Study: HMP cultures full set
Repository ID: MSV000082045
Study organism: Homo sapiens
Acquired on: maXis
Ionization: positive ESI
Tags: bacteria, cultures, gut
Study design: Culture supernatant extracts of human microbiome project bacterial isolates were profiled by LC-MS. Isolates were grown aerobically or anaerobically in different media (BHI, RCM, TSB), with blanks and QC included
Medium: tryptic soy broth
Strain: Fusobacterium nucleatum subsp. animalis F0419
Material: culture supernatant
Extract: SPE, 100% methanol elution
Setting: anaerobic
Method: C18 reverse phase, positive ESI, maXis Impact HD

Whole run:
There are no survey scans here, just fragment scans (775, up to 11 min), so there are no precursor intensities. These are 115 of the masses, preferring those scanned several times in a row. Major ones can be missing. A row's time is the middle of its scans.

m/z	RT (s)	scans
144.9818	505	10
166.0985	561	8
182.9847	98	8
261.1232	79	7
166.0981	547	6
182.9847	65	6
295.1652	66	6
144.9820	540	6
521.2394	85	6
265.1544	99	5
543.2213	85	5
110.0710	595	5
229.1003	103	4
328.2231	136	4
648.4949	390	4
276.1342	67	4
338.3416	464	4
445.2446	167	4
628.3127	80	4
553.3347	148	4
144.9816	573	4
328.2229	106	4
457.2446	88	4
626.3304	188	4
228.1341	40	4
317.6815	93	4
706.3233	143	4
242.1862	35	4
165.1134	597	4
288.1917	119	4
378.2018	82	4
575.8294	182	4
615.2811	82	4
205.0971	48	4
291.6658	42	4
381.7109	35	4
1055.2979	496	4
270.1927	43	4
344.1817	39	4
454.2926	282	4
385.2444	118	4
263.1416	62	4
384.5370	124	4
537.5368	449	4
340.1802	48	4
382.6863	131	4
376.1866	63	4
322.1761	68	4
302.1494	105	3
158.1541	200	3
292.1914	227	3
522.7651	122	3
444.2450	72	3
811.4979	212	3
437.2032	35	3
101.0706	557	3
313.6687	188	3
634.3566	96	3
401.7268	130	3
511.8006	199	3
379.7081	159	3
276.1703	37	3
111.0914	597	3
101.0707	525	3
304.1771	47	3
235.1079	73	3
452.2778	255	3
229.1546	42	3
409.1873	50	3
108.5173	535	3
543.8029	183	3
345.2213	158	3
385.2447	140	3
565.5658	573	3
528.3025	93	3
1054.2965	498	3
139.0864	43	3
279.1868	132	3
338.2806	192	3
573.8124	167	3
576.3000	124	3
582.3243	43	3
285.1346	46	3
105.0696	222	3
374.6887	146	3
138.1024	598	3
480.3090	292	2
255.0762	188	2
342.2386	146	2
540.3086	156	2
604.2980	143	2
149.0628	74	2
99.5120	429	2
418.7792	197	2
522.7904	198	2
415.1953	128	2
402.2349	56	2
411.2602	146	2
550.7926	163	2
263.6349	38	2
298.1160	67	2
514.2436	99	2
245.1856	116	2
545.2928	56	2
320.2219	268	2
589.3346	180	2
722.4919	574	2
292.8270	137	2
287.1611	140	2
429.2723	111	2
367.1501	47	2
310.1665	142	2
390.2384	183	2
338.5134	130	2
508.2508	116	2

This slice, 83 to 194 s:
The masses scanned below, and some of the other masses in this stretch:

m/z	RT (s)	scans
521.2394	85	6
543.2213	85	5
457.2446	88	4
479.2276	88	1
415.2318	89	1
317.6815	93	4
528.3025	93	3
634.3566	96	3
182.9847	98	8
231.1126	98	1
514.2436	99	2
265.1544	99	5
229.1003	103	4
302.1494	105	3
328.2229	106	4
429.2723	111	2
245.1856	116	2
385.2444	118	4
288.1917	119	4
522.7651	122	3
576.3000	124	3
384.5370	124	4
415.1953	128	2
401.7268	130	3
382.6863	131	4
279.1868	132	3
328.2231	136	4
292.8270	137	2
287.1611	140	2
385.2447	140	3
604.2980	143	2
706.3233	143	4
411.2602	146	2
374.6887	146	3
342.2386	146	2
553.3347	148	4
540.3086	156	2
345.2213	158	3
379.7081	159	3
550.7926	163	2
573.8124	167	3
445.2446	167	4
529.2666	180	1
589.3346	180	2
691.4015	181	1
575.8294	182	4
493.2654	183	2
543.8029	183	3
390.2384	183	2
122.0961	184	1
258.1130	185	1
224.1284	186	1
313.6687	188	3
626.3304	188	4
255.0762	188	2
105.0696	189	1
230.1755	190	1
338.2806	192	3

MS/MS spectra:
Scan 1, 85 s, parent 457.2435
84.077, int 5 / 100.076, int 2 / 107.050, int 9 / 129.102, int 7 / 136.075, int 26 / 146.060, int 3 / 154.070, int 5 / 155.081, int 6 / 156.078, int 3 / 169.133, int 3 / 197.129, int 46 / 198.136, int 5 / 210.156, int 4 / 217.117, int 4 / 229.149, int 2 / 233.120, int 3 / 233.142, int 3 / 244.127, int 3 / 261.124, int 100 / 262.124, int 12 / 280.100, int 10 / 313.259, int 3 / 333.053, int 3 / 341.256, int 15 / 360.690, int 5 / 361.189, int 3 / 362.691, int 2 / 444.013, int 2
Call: [M+H]+ of C24H32N4O5; a weak lead is Mabetailiamide, CC(C)C1NC(=O)C2CCCN2C(=O)C(Cc2ccc(O)cc2)NC(=O)C2CCCN2C1=O or something close to it. Estimated probability 0.56.
Peaks:
- 107.050: C7H7O+
- 129.102: C6H13N2O+
- 136.075: C8H10NO+
- 154.070: C4H12NO5+
- 155.081: C7H11N2O2+
- 197.129: C10H17N2O2+
- 217.117: C9H17N2O4+
- 261.124: C14H17N2O3+
- 262.124: C18H16NO+
- 341.256: C22H33N2O+

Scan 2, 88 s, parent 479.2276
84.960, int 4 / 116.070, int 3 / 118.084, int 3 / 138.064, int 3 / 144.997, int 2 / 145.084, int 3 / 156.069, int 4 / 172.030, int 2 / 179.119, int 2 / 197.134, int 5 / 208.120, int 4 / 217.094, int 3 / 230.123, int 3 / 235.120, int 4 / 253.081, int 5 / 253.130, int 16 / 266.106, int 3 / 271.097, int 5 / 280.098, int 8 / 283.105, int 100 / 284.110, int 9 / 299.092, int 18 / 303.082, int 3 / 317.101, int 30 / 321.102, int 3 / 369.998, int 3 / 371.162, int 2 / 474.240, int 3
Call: Appears at about the same time as scan 1, and the two masses fit one molecule, C24H32N4O5, as [M+H]+ there and [M+Na]+ here. [M+Na]+ of C24H32N4O5; a weak lead is Mabetailiamide, CC(C)C1NC(=O)C2CCCN2C(=O)C(Cc2ccc(O)cc2)NC(=O)C2CCCN2C1=O or something close to it. Estimated probability 0.53. Likely class: Carboxylic acids and derivatives. Another ion of the same compound would help confirm this.
Peaks:
- 253.081: C11H13N2O5+
- 271.097: C16H15O4+
- 280.098: C17H14NO3+
- 299.092: C17H15O5+
- 317.101: C16H14N4NaO2+

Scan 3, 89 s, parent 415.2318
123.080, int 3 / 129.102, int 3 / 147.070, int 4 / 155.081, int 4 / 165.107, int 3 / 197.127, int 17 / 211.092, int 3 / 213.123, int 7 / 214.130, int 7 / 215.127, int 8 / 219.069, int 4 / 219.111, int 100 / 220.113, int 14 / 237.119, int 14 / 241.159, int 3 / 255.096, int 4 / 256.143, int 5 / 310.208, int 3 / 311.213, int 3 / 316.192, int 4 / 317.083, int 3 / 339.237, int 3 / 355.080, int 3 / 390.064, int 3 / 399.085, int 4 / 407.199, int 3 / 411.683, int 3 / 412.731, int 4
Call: Ion formula probably C20H32N4NaO4+. Another ion of the same compound would help confirm this. Estimated probability 0.84.
Peaks:
- 155.081: C7H11N2O2+
- 197.127: C10H17N2O2+
- 214.130: C11H17N3Na+
- 237.119: C10H18N2NaO3+

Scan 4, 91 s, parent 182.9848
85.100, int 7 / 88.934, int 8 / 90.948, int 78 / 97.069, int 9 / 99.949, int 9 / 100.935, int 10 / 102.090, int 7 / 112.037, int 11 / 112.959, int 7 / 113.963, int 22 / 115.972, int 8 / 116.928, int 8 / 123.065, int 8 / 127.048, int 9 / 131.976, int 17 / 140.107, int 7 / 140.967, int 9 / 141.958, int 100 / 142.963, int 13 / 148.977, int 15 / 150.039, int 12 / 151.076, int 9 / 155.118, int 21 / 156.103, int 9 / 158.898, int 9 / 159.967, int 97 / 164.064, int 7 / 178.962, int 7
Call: Reads as inorganic or metal-containing ion. This scan alone may not settle the call. Estimated probability 0.78.

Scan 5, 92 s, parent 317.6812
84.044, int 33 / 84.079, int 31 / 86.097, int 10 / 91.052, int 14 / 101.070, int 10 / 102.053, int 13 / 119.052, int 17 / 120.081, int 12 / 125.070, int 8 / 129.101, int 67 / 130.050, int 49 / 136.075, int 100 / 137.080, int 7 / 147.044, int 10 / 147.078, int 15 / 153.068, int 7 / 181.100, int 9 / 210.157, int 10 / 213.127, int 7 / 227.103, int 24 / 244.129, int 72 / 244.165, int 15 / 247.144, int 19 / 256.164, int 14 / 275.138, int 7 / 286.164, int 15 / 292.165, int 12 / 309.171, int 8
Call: Low-mass fragments fit 101.070 C4H9N2O+, 86.097 C5H12N+, 84.079 C5H10N+, 84.044 C4H6NO+. Often a marker: 84.079 (lysine or pipecolate immonium), 84.044 (glutamate or glutamine fragment); isomers are possible. No formula scored well. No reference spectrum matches.

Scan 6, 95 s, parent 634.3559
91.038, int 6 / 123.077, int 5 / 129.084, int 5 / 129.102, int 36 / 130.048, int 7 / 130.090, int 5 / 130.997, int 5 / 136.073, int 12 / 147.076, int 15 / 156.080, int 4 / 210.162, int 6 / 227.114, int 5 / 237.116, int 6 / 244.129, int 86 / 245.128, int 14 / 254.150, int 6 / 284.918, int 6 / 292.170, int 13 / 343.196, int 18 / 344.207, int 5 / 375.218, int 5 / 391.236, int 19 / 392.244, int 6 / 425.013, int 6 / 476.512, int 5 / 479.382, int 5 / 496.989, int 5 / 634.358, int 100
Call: Ion C30H48N7O8+, likely [M+H]+ of C30H47N7O8; structure open. Estimated probability 0.93. Likely class: Carboxylic acids and derivatives. This scan alone may not settle the call.
Peaks:
- 91.038: C3H7O3+
- 123.077: C3H11N2O3+
- 129.102: C6H13N2O+
- 130.997: C4H3O5+
- 147.076: C5H11N2O3+
- 156.080: C11H10N+
- 245.128: C14H17N2O2+
- 254.150: C12H20N3O3+
- 343.196: C15H27N4O5+
Chance of each structure for C30H47N7O8 [M+H]+:
- CC(C)C(NC(=O)C(CCCCN)NC(=O)C(N)Cc1ccc(O)cc1)C(=O)N1CCCC1C(=O)NC(CCC(N)=O)C(=O)O (in silico) (0.19)
- CC(C)C(NC(=O)C(Cc1ccc(O)cc1)NC(=O)C(N)CCCCN)C(=O)N1CCCC1C(=O)NC(CCC(N)=O)C(=O)O (in silico) (0.03)
- something else (0.78)

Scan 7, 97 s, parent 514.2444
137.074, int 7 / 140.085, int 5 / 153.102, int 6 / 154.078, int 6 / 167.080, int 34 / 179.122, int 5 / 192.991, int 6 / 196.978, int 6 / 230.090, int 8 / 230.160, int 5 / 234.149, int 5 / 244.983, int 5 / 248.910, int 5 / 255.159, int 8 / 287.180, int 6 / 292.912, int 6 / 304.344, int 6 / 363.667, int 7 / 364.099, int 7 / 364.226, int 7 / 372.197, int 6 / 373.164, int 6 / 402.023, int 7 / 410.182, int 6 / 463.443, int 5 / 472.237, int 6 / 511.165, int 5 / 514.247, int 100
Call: Ion C21H36N7O6S+, likely [M+H]+ of C21H35N7O6S; structure open. This scan alone may not settle the call. Estimated probability 0.73.
Peaks:
- 137.074: C4H13N2OS+
- 153.102: C8H13N2O+
- 154.078: C12H10+•
- 179.122: C7H19N2OS+
- 230.160: C9H20N5O2+
- 244.983: C5H3N5O5S+•
- 373.164: C14H25N6O4S+
- 514.247: C21H36N7O6S+ (precursor)

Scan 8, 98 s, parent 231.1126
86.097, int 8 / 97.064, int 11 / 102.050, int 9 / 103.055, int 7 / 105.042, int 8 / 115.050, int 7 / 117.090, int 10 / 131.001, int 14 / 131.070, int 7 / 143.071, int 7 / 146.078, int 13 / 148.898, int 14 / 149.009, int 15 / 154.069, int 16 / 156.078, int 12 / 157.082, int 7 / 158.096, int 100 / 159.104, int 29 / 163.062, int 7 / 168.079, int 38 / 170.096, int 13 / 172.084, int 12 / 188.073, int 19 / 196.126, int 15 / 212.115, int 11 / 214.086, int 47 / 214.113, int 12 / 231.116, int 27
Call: Ion formula C13H15N2O2+; adduct and structure open. Estimated probability 1.00.
Peaks:
- 97.064: C6H9O+
- 103.055: C8H7+
- 115.050: C4H7N2O2+
- 158.096: C11H12N+ (C2H3NO2 lost)
- 159.104: C11H13N+•
- 168.079: C12H10N+ (CH5NO2 lost)
- 170.096: C12H12N+ (CH3NO2 lost)
- 214.086: C13H12NO2+ (NH3 lost)
Chance of each structure for C13H14N2O2 [M+H]+:
- Tetrahydroharman-3-carboxylic acid, CC1NC(C(=O)O)Cc2c1[nH]c1ccccc21 (0.14)
- something else (0.86)

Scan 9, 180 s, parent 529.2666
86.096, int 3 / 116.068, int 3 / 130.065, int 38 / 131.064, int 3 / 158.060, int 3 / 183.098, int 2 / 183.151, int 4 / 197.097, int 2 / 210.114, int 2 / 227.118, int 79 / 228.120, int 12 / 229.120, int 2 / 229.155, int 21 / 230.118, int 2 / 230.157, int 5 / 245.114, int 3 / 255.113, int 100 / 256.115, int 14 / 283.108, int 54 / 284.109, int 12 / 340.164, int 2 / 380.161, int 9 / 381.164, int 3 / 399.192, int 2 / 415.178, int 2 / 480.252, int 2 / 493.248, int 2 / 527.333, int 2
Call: Ion formula probably C27H37N4O7+. Another ion of the same compound would help confirm this. Estimated probability 0.83.
Peaks:
- 130.065: C9H8N+
- 227.118: C14H15N2O+
- 229.155: C11H21N2O3+
- 255.113: C15H15N2O2+
- 283.108: C16H15N2O3+

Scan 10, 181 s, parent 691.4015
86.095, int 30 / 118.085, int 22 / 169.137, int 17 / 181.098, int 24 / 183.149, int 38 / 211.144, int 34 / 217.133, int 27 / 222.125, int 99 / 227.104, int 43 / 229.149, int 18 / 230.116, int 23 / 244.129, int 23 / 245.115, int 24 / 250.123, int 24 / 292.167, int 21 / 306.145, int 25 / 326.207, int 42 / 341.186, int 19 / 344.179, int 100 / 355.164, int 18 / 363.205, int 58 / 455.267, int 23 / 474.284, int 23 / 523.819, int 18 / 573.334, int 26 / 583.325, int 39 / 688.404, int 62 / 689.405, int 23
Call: Low-mass fragments fit 118.085 C5H12NO2+. No formula scored well. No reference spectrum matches.

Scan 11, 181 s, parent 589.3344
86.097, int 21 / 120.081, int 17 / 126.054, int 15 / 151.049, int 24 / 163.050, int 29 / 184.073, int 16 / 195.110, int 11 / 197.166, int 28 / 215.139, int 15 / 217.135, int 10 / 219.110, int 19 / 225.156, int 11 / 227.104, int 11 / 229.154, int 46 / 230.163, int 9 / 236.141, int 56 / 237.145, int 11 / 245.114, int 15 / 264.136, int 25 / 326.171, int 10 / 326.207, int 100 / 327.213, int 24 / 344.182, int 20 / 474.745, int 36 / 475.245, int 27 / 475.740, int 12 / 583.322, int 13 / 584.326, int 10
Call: Ion C29H45N6O7+, likely [M+H]+ of C29H44N6O7; structure open. This scan alone may not settle the call. Estimated probability 0.87.
Peaks:
- 86.097: C5H12N+
- 120.081: C8H10N+
- 126.054: C6H8NO2+
- 151.049: C7H7N2O2+
- 163.050: C8H7N2O2+
- 215.139: C10H19N2O3+
- 225.156: C7H21N4O4+
- 227.104: C11H11N6+
- 229.154: C11H21N2O3+
- 230.163: C14H20N3+
- 245.114: C11H13N6O+
- 326.171: C15H24N3O5+
- 326.207: C16H28N3O4+

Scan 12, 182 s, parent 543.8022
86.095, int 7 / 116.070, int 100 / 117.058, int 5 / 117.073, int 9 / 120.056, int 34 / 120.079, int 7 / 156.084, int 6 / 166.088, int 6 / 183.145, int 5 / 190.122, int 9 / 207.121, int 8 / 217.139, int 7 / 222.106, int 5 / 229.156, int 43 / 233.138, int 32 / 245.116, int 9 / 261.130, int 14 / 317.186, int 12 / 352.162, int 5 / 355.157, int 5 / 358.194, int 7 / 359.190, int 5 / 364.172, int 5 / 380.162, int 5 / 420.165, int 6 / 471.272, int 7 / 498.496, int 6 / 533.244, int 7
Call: Low-mass fragments fit 116.070 C5H10NO2+, 86.095 C5H12N+. No formula scored well. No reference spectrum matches.

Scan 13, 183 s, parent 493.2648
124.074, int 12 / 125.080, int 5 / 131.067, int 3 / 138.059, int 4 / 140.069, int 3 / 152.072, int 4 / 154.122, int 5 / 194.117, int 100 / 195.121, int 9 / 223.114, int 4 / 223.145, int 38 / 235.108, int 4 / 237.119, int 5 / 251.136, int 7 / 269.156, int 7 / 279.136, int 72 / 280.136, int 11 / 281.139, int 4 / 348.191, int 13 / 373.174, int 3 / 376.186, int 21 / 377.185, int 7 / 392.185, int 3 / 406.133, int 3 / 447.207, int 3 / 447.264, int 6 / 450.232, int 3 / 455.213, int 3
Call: Ion C24H37N4O7+, likely [M+H]+ of C24H36N4O7; structure open. Estimated probability 0.85.
Peaks:
- 124.074: C7H10NO+
- 154.122: C9H16NO+
- 194.117: C11H16NO2+
- 237.119: C7H17N4O5+
- 348.191: C18H26N3O4+
- 376.186: C19H26N3O5+
- 377.185: C23H25N2O3+

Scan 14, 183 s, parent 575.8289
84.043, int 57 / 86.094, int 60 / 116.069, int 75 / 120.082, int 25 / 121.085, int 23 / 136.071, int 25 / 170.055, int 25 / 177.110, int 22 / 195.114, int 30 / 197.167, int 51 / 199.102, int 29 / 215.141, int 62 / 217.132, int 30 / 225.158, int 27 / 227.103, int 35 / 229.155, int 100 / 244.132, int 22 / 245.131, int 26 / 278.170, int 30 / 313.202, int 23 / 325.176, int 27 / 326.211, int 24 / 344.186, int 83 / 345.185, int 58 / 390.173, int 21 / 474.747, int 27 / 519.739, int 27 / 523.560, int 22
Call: Low-mass fragments fit 121.085 C5H13O3+. No formula scored well. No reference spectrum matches.

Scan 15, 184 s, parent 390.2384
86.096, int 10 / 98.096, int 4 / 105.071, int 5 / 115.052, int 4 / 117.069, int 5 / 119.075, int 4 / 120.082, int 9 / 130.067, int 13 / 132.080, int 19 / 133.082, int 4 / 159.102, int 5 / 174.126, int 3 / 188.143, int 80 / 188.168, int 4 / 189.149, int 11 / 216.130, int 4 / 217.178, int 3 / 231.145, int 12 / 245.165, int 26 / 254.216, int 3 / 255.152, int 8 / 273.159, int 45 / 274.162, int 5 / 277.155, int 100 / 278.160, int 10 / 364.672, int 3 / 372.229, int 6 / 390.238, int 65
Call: Ion formula probably C21H32N3O4+. Estimated probability 0.78.
Peaks:
- 86.096: C5H12N+
- 105.071: C8H9+
- 117.069: C9H9+
- 132.080: C9H10N+
- 159.102: C8H15O3+
- 188.143: C13H18N+
- 189.149: C10H21O3+
- 245.165: C15H21N2O+
- 273.159: C16H21N2O2+
- 277.155: C15H21N2O3+
- 372.229: C21H30N3O3+ (H2O lost)
- 390.238: C21H32N3O4+ (precursor)

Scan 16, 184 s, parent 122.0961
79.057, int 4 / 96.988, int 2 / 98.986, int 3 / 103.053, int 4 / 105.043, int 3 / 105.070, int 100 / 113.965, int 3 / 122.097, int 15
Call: Ion formula C8H12N+; adduct and structure open. This scan alone may not settle the call. Estimated probability 0.93.
Peaks:
- 105.070: C8H9+ (NH3 lost)
- 122.097: C8H12N+ (precursor)

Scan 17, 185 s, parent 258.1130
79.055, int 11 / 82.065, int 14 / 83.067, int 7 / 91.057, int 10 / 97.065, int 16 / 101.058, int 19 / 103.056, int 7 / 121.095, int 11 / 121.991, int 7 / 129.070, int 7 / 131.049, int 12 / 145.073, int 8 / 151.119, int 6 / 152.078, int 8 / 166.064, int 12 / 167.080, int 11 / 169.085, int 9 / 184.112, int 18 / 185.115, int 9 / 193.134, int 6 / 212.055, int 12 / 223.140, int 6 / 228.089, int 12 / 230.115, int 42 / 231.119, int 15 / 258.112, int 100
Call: Ion C15H16NO3+, likely [M+H]+ of C15H15NO3; structure open. Estimated probability 0.83.
Peaks:
- 79.055: C6H7+
- 82.065: C5H8N+
- 97.065: C6H9O+
- 129.070: C10H9+
- 131.049: C9H7O+
- 166.064: C12H8N+ (C3H8O3 lost)
- 169.085: C9H13O3+ (C6H3N lost)
- 184.112: C13H14N+ (C2H2O3 lost)
- 230.115: C14H16NO2+ (CO lost)
- 258.112: C15H16NO3+ (precursor)
Chance of each structure for C15H15NO3 [M+H]+:
- 3-(3-formyl-2,5-dimethylpyrrol-1-yl)-4-methylbenzoic acid, Cc1ccc(C(=O)O)cc1-n1c(C)cc(C=O)c1C (0.31)
- 4-(3-formyl-2,5-dimethylpyrrol-1-yl)-3-methylbenzoic acid, Cc1cc(C(=O)O)ccc1-n1c(C)cc(C=O)c1C (0.12)
- 3-(3-formyl-2,5-dimethylpyrrol-1-yl)-2-methylbenzoic acid, Cc1c(C(=O)O)cccc1-n1c(C)cc(C=O)c1C (0.09)
- something else (0.48)

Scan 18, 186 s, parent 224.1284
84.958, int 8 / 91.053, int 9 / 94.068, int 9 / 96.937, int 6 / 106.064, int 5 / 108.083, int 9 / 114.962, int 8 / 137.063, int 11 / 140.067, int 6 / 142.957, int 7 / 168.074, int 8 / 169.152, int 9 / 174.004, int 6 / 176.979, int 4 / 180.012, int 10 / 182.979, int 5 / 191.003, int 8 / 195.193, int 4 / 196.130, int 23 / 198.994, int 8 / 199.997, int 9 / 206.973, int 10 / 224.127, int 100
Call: Ion formula probably C12H18NO3+. This scan alone may not settle the call.

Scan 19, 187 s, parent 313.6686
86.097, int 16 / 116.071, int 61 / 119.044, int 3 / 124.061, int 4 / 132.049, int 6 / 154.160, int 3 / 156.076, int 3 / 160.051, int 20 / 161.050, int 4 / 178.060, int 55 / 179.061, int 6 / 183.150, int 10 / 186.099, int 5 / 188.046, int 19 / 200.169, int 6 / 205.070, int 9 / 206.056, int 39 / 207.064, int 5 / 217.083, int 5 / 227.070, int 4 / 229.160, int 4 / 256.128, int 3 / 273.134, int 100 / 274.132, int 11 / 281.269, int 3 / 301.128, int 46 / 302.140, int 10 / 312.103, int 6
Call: Low-mass fragments fit 86.097 C5H12N+. Often a marker: 86.097 (leucine or isoleucine immonium); isomers are possible. No formula scored well. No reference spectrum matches.

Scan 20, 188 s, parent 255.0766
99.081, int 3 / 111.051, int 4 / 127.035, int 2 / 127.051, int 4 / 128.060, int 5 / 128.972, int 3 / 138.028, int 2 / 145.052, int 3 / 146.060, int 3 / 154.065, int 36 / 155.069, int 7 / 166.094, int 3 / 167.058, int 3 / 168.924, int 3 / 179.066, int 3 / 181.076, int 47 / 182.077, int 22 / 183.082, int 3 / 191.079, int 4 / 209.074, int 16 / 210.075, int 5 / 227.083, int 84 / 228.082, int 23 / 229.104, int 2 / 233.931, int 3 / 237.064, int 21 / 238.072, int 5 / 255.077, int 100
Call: Ion formula C14H11N2O3+; adduct and structure open. This scan alone may not settle the call.

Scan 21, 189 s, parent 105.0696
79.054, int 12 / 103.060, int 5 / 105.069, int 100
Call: Ion formula C8H9+; adduct and structure open. This scan alone may not settle the call. Estimated probability 0.91.
Peaks:
- 79.054: C6H7+ (C2H2 lost)
- 105.069: C8H9+ (precursor)

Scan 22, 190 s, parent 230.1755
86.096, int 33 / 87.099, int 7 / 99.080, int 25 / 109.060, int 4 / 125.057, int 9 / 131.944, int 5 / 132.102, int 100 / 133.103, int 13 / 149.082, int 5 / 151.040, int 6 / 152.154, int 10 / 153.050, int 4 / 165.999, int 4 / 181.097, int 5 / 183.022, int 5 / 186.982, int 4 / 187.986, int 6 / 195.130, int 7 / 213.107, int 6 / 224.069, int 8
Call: Ion C12H24NO3+, likely [M+H]+ of C12H23NO3; structure open. Estimated probability 0.92. Likely class: Carboxylic acids and derivatives. This scan alone may not settle the call.
Peaks:
- 86.096: C5H12N+
- 99.080: C6H11O+
- 132.102: C6H14NO2+ (C6H10O lost)

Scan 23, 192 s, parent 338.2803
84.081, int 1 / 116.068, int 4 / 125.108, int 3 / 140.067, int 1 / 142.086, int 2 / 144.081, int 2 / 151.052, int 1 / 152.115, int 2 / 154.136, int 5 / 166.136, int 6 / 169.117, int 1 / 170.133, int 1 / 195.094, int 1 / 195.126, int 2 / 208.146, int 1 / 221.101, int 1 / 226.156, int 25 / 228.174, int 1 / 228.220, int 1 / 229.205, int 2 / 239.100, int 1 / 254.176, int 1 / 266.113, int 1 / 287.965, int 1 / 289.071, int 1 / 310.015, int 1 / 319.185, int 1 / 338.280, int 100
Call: Low-mass fragments fit 142.086 C7H12NO2+. Candidate ion formulas, none certain: C19H36N3O2+ 0.24. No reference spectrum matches.

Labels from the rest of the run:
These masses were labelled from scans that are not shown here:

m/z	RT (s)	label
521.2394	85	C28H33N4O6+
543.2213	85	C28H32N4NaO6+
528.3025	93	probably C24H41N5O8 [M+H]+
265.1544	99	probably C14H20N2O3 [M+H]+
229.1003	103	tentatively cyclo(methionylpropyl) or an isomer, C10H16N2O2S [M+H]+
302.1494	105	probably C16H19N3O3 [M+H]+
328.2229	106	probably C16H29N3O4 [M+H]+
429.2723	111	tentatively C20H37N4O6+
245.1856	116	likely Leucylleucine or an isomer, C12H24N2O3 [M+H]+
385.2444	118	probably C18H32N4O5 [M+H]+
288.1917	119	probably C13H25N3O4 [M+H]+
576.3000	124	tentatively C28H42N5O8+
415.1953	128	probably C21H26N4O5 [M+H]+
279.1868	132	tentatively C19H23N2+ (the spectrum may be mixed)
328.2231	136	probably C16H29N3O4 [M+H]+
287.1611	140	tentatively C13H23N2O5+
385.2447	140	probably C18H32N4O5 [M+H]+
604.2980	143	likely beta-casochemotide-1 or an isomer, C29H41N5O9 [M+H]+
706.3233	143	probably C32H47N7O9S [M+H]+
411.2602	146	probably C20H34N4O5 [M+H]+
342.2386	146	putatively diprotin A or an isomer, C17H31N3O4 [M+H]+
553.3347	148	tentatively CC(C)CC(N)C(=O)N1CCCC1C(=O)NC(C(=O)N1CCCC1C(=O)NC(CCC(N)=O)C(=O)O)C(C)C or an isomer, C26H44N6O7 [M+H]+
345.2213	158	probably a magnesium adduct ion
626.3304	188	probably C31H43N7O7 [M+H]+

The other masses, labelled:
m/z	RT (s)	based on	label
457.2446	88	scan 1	tentatively Mabetailiamide or an isomer, C24H32N4O5 [M+H]+
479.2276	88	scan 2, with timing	probably [M+Na]+ of the molecule that gives 457.2446 (tentatively Mabetailiamide or an isomer)
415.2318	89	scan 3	tentatively C20H32N4NaO4+
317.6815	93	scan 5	unassigned
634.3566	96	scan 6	probably C30H47N7O8 [M+H]+
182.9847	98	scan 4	probably an inorganic or metal-containing ion
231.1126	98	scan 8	C13H15N2O2+
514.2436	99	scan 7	probably C21H35N7O6S [M+H]+
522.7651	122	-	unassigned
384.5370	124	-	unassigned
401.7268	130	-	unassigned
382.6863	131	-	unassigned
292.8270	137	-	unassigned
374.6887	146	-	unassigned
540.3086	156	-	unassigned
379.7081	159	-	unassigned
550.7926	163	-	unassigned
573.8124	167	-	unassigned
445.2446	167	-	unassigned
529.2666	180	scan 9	tentatively C27H37N4O7+
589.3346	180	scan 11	probably C29H44N6O7 [M+H]+
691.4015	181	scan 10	unassigned
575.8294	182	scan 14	unassigned
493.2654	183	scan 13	probably C24H36N4O7 [M+H]+
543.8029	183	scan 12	unassigned
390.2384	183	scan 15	tentatively C21H32N3O4+
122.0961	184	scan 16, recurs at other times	probably C8H12N+ (perhaps background, or a peak's tail)
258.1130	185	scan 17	probably C15H15NO3 [M+H]+
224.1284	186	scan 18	tentatively C12H18NO3+
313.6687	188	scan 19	unassigned
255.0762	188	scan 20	probably C14H11N2O3+
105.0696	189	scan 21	probably C8H9+
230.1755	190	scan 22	probably C12H23NO3 [M+H]+
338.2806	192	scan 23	unassigned

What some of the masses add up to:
- At 88 s, 2 masses probably come from one molecule, tentatively Mabetailiamide or an isomer (C24H32N4O5): 457.2446 [M+H]+ and 479.2276 [M+Na]+.